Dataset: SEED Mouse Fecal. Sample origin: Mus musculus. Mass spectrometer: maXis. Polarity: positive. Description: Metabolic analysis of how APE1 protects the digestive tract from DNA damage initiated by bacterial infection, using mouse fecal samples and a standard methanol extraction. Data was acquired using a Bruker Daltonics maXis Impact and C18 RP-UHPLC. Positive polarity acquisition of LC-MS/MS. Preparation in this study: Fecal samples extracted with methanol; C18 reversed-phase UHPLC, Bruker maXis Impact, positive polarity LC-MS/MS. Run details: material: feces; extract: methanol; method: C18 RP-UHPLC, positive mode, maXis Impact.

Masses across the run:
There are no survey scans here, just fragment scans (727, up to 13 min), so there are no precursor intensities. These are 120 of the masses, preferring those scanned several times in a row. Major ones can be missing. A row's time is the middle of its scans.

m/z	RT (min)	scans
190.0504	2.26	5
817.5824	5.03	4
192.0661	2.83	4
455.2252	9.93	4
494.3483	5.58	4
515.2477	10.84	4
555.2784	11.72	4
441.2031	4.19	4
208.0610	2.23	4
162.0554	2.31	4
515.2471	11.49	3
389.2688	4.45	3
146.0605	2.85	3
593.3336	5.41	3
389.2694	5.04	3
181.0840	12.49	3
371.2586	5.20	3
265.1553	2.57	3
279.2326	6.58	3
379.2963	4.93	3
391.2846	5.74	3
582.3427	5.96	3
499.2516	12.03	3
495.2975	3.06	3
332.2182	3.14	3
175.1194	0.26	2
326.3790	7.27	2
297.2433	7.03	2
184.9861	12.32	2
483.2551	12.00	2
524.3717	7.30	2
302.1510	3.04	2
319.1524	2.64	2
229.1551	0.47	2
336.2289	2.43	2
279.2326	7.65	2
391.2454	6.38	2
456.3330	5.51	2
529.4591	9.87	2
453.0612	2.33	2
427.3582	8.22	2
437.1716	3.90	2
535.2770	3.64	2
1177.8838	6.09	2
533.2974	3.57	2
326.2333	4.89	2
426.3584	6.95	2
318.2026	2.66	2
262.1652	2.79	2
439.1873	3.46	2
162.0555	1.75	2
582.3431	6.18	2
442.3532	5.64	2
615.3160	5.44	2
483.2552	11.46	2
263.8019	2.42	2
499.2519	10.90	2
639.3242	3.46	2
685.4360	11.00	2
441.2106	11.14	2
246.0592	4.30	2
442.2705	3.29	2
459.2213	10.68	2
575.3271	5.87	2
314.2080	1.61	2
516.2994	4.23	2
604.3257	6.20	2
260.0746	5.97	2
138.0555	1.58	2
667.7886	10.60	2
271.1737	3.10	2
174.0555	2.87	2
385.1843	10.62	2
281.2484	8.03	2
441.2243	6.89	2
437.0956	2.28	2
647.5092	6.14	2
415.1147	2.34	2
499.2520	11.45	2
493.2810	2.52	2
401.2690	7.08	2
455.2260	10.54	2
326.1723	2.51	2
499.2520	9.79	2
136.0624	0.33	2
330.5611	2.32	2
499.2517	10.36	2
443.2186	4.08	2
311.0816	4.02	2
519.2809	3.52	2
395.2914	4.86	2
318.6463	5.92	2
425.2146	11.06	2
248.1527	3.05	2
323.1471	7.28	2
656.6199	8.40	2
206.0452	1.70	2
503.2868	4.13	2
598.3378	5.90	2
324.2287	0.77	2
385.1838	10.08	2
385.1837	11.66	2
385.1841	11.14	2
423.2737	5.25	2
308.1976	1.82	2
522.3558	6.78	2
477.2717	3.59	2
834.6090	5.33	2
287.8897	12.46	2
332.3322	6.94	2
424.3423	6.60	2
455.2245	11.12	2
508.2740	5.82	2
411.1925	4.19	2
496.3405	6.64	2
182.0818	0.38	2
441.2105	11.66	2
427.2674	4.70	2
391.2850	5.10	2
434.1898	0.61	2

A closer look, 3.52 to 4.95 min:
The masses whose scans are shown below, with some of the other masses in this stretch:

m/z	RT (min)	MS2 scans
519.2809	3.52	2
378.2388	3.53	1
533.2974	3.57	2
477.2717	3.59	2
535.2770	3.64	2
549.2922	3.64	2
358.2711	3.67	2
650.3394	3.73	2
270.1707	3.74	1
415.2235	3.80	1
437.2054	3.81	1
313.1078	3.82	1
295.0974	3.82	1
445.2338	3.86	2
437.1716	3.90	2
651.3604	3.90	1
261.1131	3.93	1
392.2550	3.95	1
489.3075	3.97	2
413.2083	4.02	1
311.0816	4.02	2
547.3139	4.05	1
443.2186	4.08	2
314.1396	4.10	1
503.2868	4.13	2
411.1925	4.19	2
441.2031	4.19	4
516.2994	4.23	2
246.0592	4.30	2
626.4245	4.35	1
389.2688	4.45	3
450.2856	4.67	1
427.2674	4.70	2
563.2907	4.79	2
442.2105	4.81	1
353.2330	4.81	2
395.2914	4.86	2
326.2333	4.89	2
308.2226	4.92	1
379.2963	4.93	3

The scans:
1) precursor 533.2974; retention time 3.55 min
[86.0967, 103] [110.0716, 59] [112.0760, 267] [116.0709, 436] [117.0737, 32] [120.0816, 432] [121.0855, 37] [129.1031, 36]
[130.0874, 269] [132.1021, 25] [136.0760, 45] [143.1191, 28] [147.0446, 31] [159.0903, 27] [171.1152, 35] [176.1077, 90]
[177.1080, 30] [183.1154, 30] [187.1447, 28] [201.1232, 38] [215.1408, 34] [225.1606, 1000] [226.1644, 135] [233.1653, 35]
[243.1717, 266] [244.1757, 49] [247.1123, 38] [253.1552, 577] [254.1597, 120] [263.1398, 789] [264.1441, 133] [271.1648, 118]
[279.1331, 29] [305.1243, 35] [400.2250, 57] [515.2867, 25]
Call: Ion C27H41N4O7+, likely [M+H]+ of C27H40N4O7; structure open.
Peak assignments:
  m/z 86.0967 C5H12N+
  m/z 110.0716 C5H8N3+
  m/z 112.0760 C6H10NO+
  m/z 116.0709 C5H10NO2+
  m/z 120.0816 C8H10N+
  m/z 130.0874 C6H12NO2+
  m/z 136.0760 C8H10NO+
  m/z 176.1077 C11H14NO+
  m/z 225.1606 C12H21N2O2+
  m/z 243.1717 C12H23N2O3+
  m/z 253.1552 C13H21N2O3+
  m/z 263.1398 C14H19N2O3+
  m/z 400.2250 C22H30N3O4+

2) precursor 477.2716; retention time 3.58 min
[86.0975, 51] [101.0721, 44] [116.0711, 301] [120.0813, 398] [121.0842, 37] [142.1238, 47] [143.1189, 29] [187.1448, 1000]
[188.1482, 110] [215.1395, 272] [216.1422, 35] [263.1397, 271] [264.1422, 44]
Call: Ion C24H37N4O6+, likely [M+H]+ of C24H36N4O6; structure open. Likely class: Polypeptides.
Chance of each structure for C24H36N4O6 [M+H]+:
  19% CCC(C)C(NC(=O)C(N)C(C)O)C(=O)NC(Cc1ccccc1)C(=O)N1CCCC1C(=O)O (in silico)
  3% CC(C)CC(NC(=O)C(N)C(C)O)C(=O)NC(Cc1ccccc1)C(=O)N1CCCC1C(=O)O (in silico)
  78% something else
Peak assignments:
  m/z 86.0975 C5H12N+
  m/z 101.0721 C4H9N2O+
  m/z 116.0711 C5H10NO2+
  m/z 120.0813 C8H10N+
  m/z 142.1238 C8H16NO+
  m/z 187.1448 C9H19N2O2+
  m/z 215.1395 C10H19N2O3+
  m/z 263.1397 C14H19N2O3+

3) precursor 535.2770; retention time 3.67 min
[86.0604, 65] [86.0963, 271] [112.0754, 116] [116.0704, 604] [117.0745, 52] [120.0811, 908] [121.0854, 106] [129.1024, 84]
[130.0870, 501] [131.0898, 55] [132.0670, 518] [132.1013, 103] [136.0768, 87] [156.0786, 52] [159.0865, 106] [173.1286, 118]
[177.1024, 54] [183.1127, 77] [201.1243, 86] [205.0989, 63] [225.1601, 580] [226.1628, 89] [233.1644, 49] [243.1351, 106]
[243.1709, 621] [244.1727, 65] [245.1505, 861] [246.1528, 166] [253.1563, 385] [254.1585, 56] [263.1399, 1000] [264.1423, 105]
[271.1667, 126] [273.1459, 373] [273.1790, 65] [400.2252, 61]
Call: Ion C26H39N4O8+, likely [M+H]+ of C26H38N4O8; structure open. Likely class: Polypeptides.
Peak assignments:
  m/z 86.0604 C4H8NO+
  m/z 86.0963 C5H12N+
  m/z 112.0754 C6H10NO+
  m/z 116.0704 C5H10NO2+
  m/z 120.0811 C8H10N+
  m/z 129.1024 C6H13N2O+
  m/z 130.0870 C6H12NO2+
  m/z 132.0670 C5H10NO3+
  m/z 136.0768 C8H10NO+
  m/z 173.1286 C8H17N2O2+
  m/z 177.1024 C10H13N2O+
  m/z 183.1127 C9H15N2O2+
  m/z 201.1243 C9H17N2O3+
  m/z 205.0989 C11H13N2O2+
  m/z 225.1601 C12H21N2O2+
  m/z 243.1351 C11H19N2O4+
  m/z 243.1709 C12H23N2O3+
  m/z 245.1505 C11H21N2O4+
  m/z 253.1563 C13H21N2O3+
  m/z 263.1399 C14H19N2O3+
  m/z 271.1667 C13H23N2O4+
  m/z 273.1459 C12H21N2O5+
  m/z 400.2252 C22H30N3O4+

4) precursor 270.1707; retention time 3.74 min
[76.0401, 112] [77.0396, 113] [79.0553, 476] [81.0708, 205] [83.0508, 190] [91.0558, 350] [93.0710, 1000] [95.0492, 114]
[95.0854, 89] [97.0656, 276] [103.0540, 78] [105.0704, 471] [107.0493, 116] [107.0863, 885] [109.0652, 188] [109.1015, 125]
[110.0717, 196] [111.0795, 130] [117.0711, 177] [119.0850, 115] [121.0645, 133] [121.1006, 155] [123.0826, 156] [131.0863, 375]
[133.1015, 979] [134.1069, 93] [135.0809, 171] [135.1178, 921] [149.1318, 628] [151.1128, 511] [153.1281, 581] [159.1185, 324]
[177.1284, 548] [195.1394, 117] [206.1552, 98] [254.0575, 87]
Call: Ion C14H24NO4+, likely [M+H]+ of C14H23NO4; structure open. Likely class: Carboxylic acids and derivatives.
Chance of each structure for C14H23NO4 [M+H]+:
  12% CCCCCC1C(=O)CCC1CC(=O)NCC(=O)O (in silico)
  88% something else
Peak assignments:
  m/z 76.0401 C2H6NO2+
  m/z 77.0396 C6H5+
  m/z 79.0553 C6H7+
  m/z 81.0708 C6H9+
  m/z 93.0710 C7H9+
  m/z 95.0492 C6H7O+
  m/z 95.0854 C7H11+
  m/z 97.0656 C6H9O+
  m/z 103.0540 C8H7+
  m/z 105.0704 C8H9+
  m/z 107.0493 C7H7O+
  m/z 107.0863 C8H11+
  m/z 109.0652 C7H9O+
  m/z 109.1015 C8H13+
  m/z 117.0711 C9H9+
  m/z 121.0645 C8H9O+
  m/z 131.0863 C10H11+
  m/z 133.1015 C10H13+
  m/z 135.0809 C9H11O+
  m/z 135.1178 C10H15+
  m/z 151.1128 C10H15O+
  m/z 153.1281 C10H17O+
  m/z 177.1284 C12H17O+ (loss of C2H7NO3)
  m/z 195.1394 C12H19O2+ (loss of C2H5NO2)
  m/z 206.1552 C13H20NO+ (loss of CH2O2 + H2O)

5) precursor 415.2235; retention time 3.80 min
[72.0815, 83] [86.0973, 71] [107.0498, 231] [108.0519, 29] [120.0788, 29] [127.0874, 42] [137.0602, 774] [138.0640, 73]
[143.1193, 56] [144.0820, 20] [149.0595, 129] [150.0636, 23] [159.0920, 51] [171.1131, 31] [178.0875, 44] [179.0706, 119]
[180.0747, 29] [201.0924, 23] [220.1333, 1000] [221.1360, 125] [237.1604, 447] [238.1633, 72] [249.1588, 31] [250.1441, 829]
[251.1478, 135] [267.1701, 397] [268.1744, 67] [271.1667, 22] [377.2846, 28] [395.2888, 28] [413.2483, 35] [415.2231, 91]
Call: Ion C23H31N2O5+, likely [M+H]+ of C23H30N2O5; structure open. Likely class: Phenols.
Chance of each structure for C23H30N2O5 [M+H]+:
  20% COc1cc(CCC(=O)NCCCCNC(=O)CCc2ccc(O)cc2)ccc1O (in silico)
  80% something else
Peak assignments:
  m/z 72.0815 C4H10N+
  m/z 86.0973 C5H12N+
  m/z 107.0498 C7H7O+
  m/z 127.0874 C6H11N2O+
  m/z 137.0602 C8H9O2+
  m/z 143.1193 C7H15N2O+
  m/z 149.0595 C9H9O2+
  m/z 159.0920 C10H11N2+
  m/z 178.0875 C10H12NO2+
  m/z 179.0706 C10H11O3+
  m/z 220.1333 C13H18NO2+
  m/z 237.1604 C13H21N2O2+
  m/z 250.1441 C14H20NO3+
  m/z 415.2231 C23H31N2O5+ precursor

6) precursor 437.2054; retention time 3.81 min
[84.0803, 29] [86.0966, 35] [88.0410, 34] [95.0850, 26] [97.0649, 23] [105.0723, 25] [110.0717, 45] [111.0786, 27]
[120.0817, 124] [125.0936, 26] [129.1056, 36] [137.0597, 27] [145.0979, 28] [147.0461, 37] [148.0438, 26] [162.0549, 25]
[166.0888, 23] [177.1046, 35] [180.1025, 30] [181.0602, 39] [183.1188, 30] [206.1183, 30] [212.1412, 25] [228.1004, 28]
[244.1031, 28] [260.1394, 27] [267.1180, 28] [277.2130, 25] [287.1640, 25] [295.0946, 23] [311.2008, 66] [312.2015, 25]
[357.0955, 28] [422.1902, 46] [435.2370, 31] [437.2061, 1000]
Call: Appears at about the same time as scan 5, and together they fit one molecule, C23H30N2O5, as [M+H]+ there and [M+Na]+ here. That would make the ion C23H30N2NaO5+.
Peak assignments:
  m/z 84.0803 C5H10N+
  m/z 86.0966 C5H12N+
  m/z 95.0850 C7H11+
  m/z 97.0649 C6H9O+
  m/z 111.0786 C5H12NaO+
  m/z 120.0817 C8H10N+
  m/z 125.0936 C6H14NaO+
  m/z 137.0597 C8H9O2+
  m/z 145.0979 C6H13N2O2+
  m/z 162.0549 C9H8NO2+
  m/z 180.1025 C10H14NO2+
  m/z 206.1183 C12H16NO2+
  m/z 212.1412 C13H19NNa+
  m/z 228.1004 C12H15NNaO2+
  m/z 260.1394 C14H21NaO3+•
  m/z 267.1180 C21H15+
  m/z 287.1640 C16H24NaO3+
  m/z 295.0946 C16H16NaO4+
  m/z 311.2008 C21H27O2+
  m/z 437.2061 C23H30N2NaO5+ precursor

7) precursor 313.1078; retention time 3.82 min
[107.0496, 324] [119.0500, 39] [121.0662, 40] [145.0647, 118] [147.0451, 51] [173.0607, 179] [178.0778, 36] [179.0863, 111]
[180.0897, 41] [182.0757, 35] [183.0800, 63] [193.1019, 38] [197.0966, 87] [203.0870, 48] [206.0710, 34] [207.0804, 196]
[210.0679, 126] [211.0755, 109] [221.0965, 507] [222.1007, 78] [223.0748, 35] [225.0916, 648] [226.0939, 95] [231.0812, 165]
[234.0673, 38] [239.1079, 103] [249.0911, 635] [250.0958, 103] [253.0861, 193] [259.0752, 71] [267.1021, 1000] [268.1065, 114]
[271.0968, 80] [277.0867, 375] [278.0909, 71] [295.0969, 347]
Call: Composition C18H17O5+; not identified further.
Peak assignments:
  m/z 107.0496 C7H7O+
  m/z 121.0662 C8H9O+
  m/z 145.0647 C10H9O+
  m/z 147.0451 C9H7O2+
  m/z 173.0607 C11H9O2+
  m/z 179.0863 C14H11+
  m/z 197.0966 C14H13O+
  m/z 203.0870 C16H11+
  m/z 207.0804 C15H11O+
  m/z 210.0679 C14H10O2+•
  m/z 211.0755 C14H11O2+
  m/z 221.0965 C16H13O+ (loss of C2H4O4)
  m/z 225.0916 C15H13O2+ (loss of C3H4O3)
  m/z 231.0812 C17H11O+
  m/z 239.1079 C16H15O2+ (loss of C2H2O3)
  m/z 249.0911 C17H13O2+ (loss of CH2O2 + H2O)
  m/z 253.0861 C16H13O3+ (loss of C2H4O2)
  m/z 267.1021 C17H15O3+ (loss of CH2O2)
  m/z 271.0968 C16H15O4+ (loss of C2H2O)
  m/z 277.0867 C18H13O3+ (loss of 2 H2O)
  m/z 295.0969 C18H15O4+ (loss of H2O)

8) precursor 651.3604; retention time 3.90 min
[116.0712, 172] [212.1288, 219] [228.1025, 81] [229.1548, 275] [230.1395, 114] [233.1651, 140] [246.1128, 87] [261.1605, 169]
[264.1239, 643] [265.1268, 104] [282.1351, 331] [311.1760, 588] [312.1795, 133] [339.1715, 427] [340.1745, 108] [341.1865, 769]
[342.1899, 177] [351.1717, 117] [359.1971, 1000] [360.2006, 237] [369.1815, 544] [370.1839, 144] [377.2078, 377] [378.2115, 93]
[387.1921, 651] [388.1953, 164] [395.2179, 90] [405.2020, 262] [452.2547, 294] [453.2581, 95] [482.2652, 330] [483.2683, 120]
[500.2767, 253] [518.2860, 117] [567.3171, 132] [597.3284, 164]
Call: Ion C32H51N4O10+, likely [M+H]+ of C32H50N4O10; structure open. Likely class: Carboxylic acids and derivatives.
Chance of each structure for C32H50N4O10 [M+H]+:
  18% CC(C)CC(NC(=O)C(Cc1ccccc1)NCC(=O)C(O)C(O)C(O)CO)C(=O)NC(CC(C)C)C(=O)N1CCCC1C(=O)O (in silico)
  82% something else
Peak assignments:
  m/z 116.0712 C5H10NO2+
  m/z 212.1288 C11H18NO3+
  m/z 228.1025 C14H14NO2+
  m/z 229.1548 C11H21N2O3+
  m/z 230.1395 C11H20NO4+
  m/z 233.1651 C14H21N2O+
  m/z 246.1128 C14H16NO3+
  m/z 261.1605 C15H21N2O2+
  m/z 264.1239 C14H18NO4+
  m/z 282.1351 C14H20NO5+
  m/z 311.1760 C19H23N2O2+
  m/z 339.1715 C20H23N2O3+
  m/z 341.1865 C20H25N2O3+
  m/z 351.1717 C21H23N2O3+
  m/z 359.1971 C20H27N2O4+
  m/z 369.1815 C21H25N2O4+
  m/z 377.2078 C20H29N2O5+
  m/z 387.1921 C21H27N2O5+
  m/z 395.2179 C20H31N2O6+
  m/z 405.2020 C18H31NO9+•
  m/z 452.2547 C23H36N2O7+•
  m/z 482.2652 C24H38N2O8+•
  m/z 500.2767 C27H38N3O6+
  m/z 518.2860 C24H42N2O10+•

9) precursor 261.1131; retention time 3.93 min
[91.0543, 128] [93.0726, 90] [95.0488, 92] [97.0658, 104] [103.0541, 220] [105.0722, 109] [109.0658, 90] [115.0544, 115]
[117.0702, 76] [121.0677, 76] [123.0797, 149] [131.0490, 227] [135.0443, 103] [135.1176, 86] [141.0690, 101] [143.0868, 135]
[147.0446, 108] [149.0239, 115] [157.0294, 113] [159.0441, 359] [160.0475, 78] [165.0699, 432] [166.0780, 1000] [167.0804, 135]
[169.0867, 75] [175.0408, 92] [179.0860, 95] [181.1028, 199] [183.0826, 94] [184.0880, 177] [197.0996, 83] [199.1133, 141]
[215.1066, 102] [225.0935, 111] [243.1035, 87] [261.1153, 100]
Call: Composition C15H17O4+; not identified further.
Peak assignments:
  m/z 91.0543 C7H7+
  m/z 95.0488 C6H7O+
  m/z 97.0658 C6H9O+
  m/z 103.0541 C8H7+
  m/z 109.0658 C7H9O+
  m/z 115.0544 C9H7+
  m/z 117.0702 C9H9+
  m/z 131.0490 C9H7O+
  m/z 135.0443 C8H7O2+
  m/z 143.0868 C11H11+
  m/z 147.0446 C9H7O2+
  m/z 149.0239 C8H5O3+
  m/z 159.0441 C10H7O2+
  m/z 165.0699 C13H9+
  m/z 166.0780 C13H10+•
  m/z 169.0867 C9H13O3+ (loss of C6H4O)
  m/z 179.0860 C14H11+
  m/z 181.1028 C14H13+ (loss of CH4O4)
  m/z 199.1133 C14H15O+ (loss of CH2O3)
  m/z 215.1066 C14H15O2+ (loss of CH2O2)
  m/z 243.1035 C15H15O3+ (loss of H2O)
  m/z 261.1153 C15H17O4+ precursor

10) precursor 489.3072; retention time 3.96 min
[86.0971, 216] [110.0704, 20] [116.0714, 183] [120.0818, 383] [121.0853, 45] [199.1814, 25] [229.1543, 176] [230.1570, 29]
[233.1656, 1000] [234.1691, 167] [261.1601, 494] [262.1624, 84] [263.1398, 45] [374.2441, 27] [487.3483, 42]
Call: Ion C26H41N4O5+, likely [M+H]+ of C26H40N4O5; structure open. Likely class: Polypeptides.
Peak assignments:
  m/z 86.0971 C5H12N+
  m/z 116.0714 C5H10NO2+
  m/z 120.0818 C8H10N+
  m/z 233.1656 C14H21N2O+
  m/z 261.1601 C15H21N2O2+
  m/z 263.1398 C14H19N2O3+

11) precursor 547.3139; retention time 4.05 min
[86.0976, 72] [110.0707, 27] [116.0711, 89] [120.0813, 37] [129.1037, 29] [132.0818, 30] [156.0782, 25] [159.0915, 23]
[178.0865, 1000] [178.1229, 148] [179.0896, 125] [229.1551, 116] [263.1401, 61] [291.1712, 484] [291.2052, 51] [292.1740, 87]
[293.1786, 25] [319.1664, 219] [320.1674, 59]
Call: Ion C28H43N4O7+, likely [M+H]+ of C28H42N4O7; structure open.
Peak assignments:
  m/z 86.0976 C5H12N+
  m/z 116.0711 C5H10NO2+
  m/z 178.0865 C10H12NO2+
  m/z 178.1229 C11H16NO+
  m/z 229.1551 C11H21N2O3+
  m/z 263.1401 C14H19N2O3+
  m/z 291.1712 C16H23N2O3+
  m/z 319.1664 C17H23N2O4+

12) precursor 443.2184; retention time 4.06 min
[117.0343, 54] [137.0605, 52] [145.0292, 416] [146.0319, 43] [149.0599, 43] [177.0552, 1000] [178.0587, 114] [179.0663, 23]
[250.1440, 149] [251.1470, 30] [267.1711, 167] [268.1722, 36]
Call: Composition C24H31N2O6+; not identified further. Likely class: Cinnamic acids and derivatives.
Peak assignments:
  m/z 117.0343 C8H5O+
  m/z 137.0605 C8H9O2+
  m/z 145.0292 C9H5O2+
  m/z 149.0599 C9H9O2+
  m/z 177.0552 C10H9O3+
  m/z 250.1440 C14H20NO3+
  m/z 267.1711 C14H23N2O3+

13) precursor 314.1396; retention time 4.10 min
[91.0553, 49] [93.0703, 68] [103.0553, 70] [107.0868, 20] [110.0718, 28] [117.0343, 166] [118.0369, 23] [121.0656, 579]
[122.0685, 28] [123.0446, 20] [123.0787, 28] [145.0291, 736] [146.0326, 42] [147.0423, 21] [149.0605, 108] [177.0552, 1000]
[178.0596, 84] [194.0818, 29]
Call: C18H19NO4, seen as [M+H]+. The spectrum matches feruloyltyramine, COc1cc(C=CC(=O)NCCc2ccc(O)cc2)ccc1O (MSI level 2). Stereochemistry is not determined. Compound class: Phenols.
Peak assignments:
  m/z 91.0553 C7H7+ benzyl/tropylium
  m/z 93.0703 C7H9+
  m/z 103.0553 C8H7+
  m/z 117.0343 C8H5O+
  m/z 121.0656 C8H9O+ from *CCc1ccc(O)cc1
  m/z 145.0291 C9H5O2+
  m/z 149.0605 C9H9O2+ from *C=Cc1ccc(O)c(OC)c1
  m/z 177.0552 C10H9O3+ feruloyl acylium
  m/z 194.0818 C10H12NO3+ from *NC(=O)C=Cc1ccc(O)c(OC)c1

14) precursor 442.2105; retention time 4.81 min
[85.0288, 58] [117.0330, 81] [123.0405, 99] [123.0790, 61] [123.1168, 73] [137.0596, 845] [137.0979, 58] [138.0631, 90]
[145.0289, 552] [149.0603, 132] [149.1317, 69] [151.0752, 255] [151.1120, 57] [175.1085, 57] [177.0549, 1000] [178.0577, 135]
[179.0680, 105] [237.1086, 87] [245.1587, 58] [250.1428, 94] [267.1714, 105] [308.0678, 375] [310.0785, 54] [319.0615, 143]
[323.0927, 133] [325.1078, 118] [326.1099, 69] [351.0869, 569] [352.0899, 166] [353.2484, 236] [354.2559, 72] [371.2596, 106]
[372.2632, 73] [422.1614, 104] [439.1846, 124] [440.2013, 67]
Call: Low-mass fragments fit 151.1120 C10H15O+, 123.1168 C9H15+, 85.0288 C4H5O2+. No confident formula. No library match.

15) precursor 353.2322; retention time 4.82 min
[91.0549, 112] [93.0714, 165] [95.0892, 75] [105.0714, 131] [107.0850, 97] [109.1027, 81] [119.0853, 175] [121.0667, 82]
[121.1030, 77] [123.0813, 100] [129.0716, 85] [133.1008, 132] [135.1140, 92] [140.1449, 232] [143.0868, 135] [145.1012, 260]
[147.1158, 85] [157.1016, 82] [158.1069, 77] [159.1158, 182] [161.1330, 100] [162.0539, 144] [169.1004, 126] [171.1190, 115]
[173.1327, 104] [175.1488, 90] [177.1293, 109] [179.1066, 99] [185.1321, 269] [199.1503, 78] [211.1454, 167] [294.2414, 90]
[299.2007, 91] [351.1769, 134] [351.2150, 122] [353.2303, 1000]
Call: Losses from the precursor: 3 H2O to 299.2007. Low-mass fragments fit 173.1327 C13H17+, 161.1330 C12H17+, 145.1012 C11H13+, 123.0813 C8H11O+, 91.0549 C7H7+. No confident formula. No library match.

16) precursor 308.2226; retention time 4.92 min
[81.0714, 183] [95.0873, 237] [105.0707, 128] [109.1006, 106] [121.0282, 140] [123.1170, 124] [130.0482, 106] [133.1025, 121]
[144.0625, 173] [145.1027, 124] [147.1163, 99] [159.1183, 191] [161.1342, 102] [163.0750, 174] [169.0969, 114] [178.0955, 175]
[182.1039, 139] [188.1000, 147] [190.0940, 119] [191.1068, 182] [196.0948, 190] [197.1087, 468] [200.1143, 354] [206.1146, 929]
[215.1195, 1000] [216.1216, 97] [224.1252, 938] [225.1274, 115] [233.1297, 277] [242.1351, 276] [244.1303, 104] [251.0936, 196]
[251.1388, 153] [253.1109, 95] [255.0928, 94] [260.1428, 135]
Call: Ion formula probably C18H30NO3+. Some main peaks are unassigned, so the spectrum may be mixed.

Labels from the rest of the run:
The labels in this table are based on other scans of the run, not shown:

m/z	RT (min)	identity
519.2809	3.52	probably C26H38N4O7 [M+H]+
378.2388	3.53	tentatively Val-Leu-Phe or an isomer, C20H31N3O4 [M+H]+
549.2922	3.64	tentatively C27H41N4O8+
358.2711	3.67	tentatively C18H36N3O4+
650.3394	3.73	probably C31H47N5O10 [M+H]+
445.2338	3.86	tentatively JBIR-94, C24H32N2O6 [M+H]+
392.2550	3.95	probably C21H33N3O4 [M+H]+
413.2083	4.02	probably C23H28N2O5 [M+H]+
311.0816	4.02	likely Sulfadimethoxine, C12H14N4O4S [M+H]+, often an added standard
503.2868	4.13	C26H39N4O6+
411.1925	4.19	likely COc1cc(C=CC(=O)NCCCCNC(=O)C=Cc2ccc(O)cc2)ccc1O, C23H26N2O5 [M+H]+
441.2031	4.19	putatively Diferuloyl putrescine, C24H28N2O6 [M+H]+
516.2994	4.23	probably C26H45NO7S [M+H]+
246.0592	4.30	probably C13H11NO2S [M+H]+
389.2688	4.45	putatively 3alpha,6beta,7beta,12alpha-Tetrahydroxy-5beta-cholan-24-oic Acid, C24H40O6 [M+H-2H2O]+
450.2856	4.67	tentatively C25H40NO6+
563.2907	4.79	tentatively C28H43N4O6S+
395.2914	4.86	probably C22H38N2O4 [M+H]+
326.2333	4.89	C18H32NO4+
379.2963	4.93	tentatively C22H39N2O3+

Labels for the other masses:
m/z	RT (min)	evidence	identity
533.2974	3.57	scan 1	probably C27H40N4O7 [M+H]+
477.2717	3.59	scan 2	probably C24H36N4O6 [M+H]+
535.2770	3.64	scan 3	probably C26H38N4O8 [M+H]+
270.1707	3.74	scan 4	probably C14H23NO4 [M+H]+
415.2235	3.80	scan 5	probably C23H30N2O5 [M+H]+
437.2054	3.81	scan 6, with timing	probably [M+Na]+ of the molecule that gives 415.2235 (C23H30N2O5)
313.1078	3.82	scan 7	C18H17O5+
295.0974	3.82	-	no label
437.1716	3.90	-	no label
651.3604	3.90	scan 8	probably C32H50N4O10 [M+H]+
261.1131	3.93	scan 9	C15H17O4+
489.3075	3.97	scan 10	probably C26H40N4O5 [M+H]+
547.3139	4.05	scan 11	probably C28H42N4O7 [M+H]+
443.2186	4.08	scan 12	C24H31N2O6+
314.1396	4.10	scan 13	putatively feruloyltyramine, C18H19NO4 [M+H]+
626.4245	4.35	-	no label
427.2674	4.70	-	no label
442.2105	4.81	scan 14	no label
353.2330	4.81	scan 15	no label
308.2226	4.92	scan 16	tentatively C18H30NO3+ (the spectrum may be mixed)

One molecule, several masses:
- At 3.80 min, 2 masses probably come from one molecule, C23H30N2O5: 415.2235 [M+H]+ and 437.2054 [M+Na]+.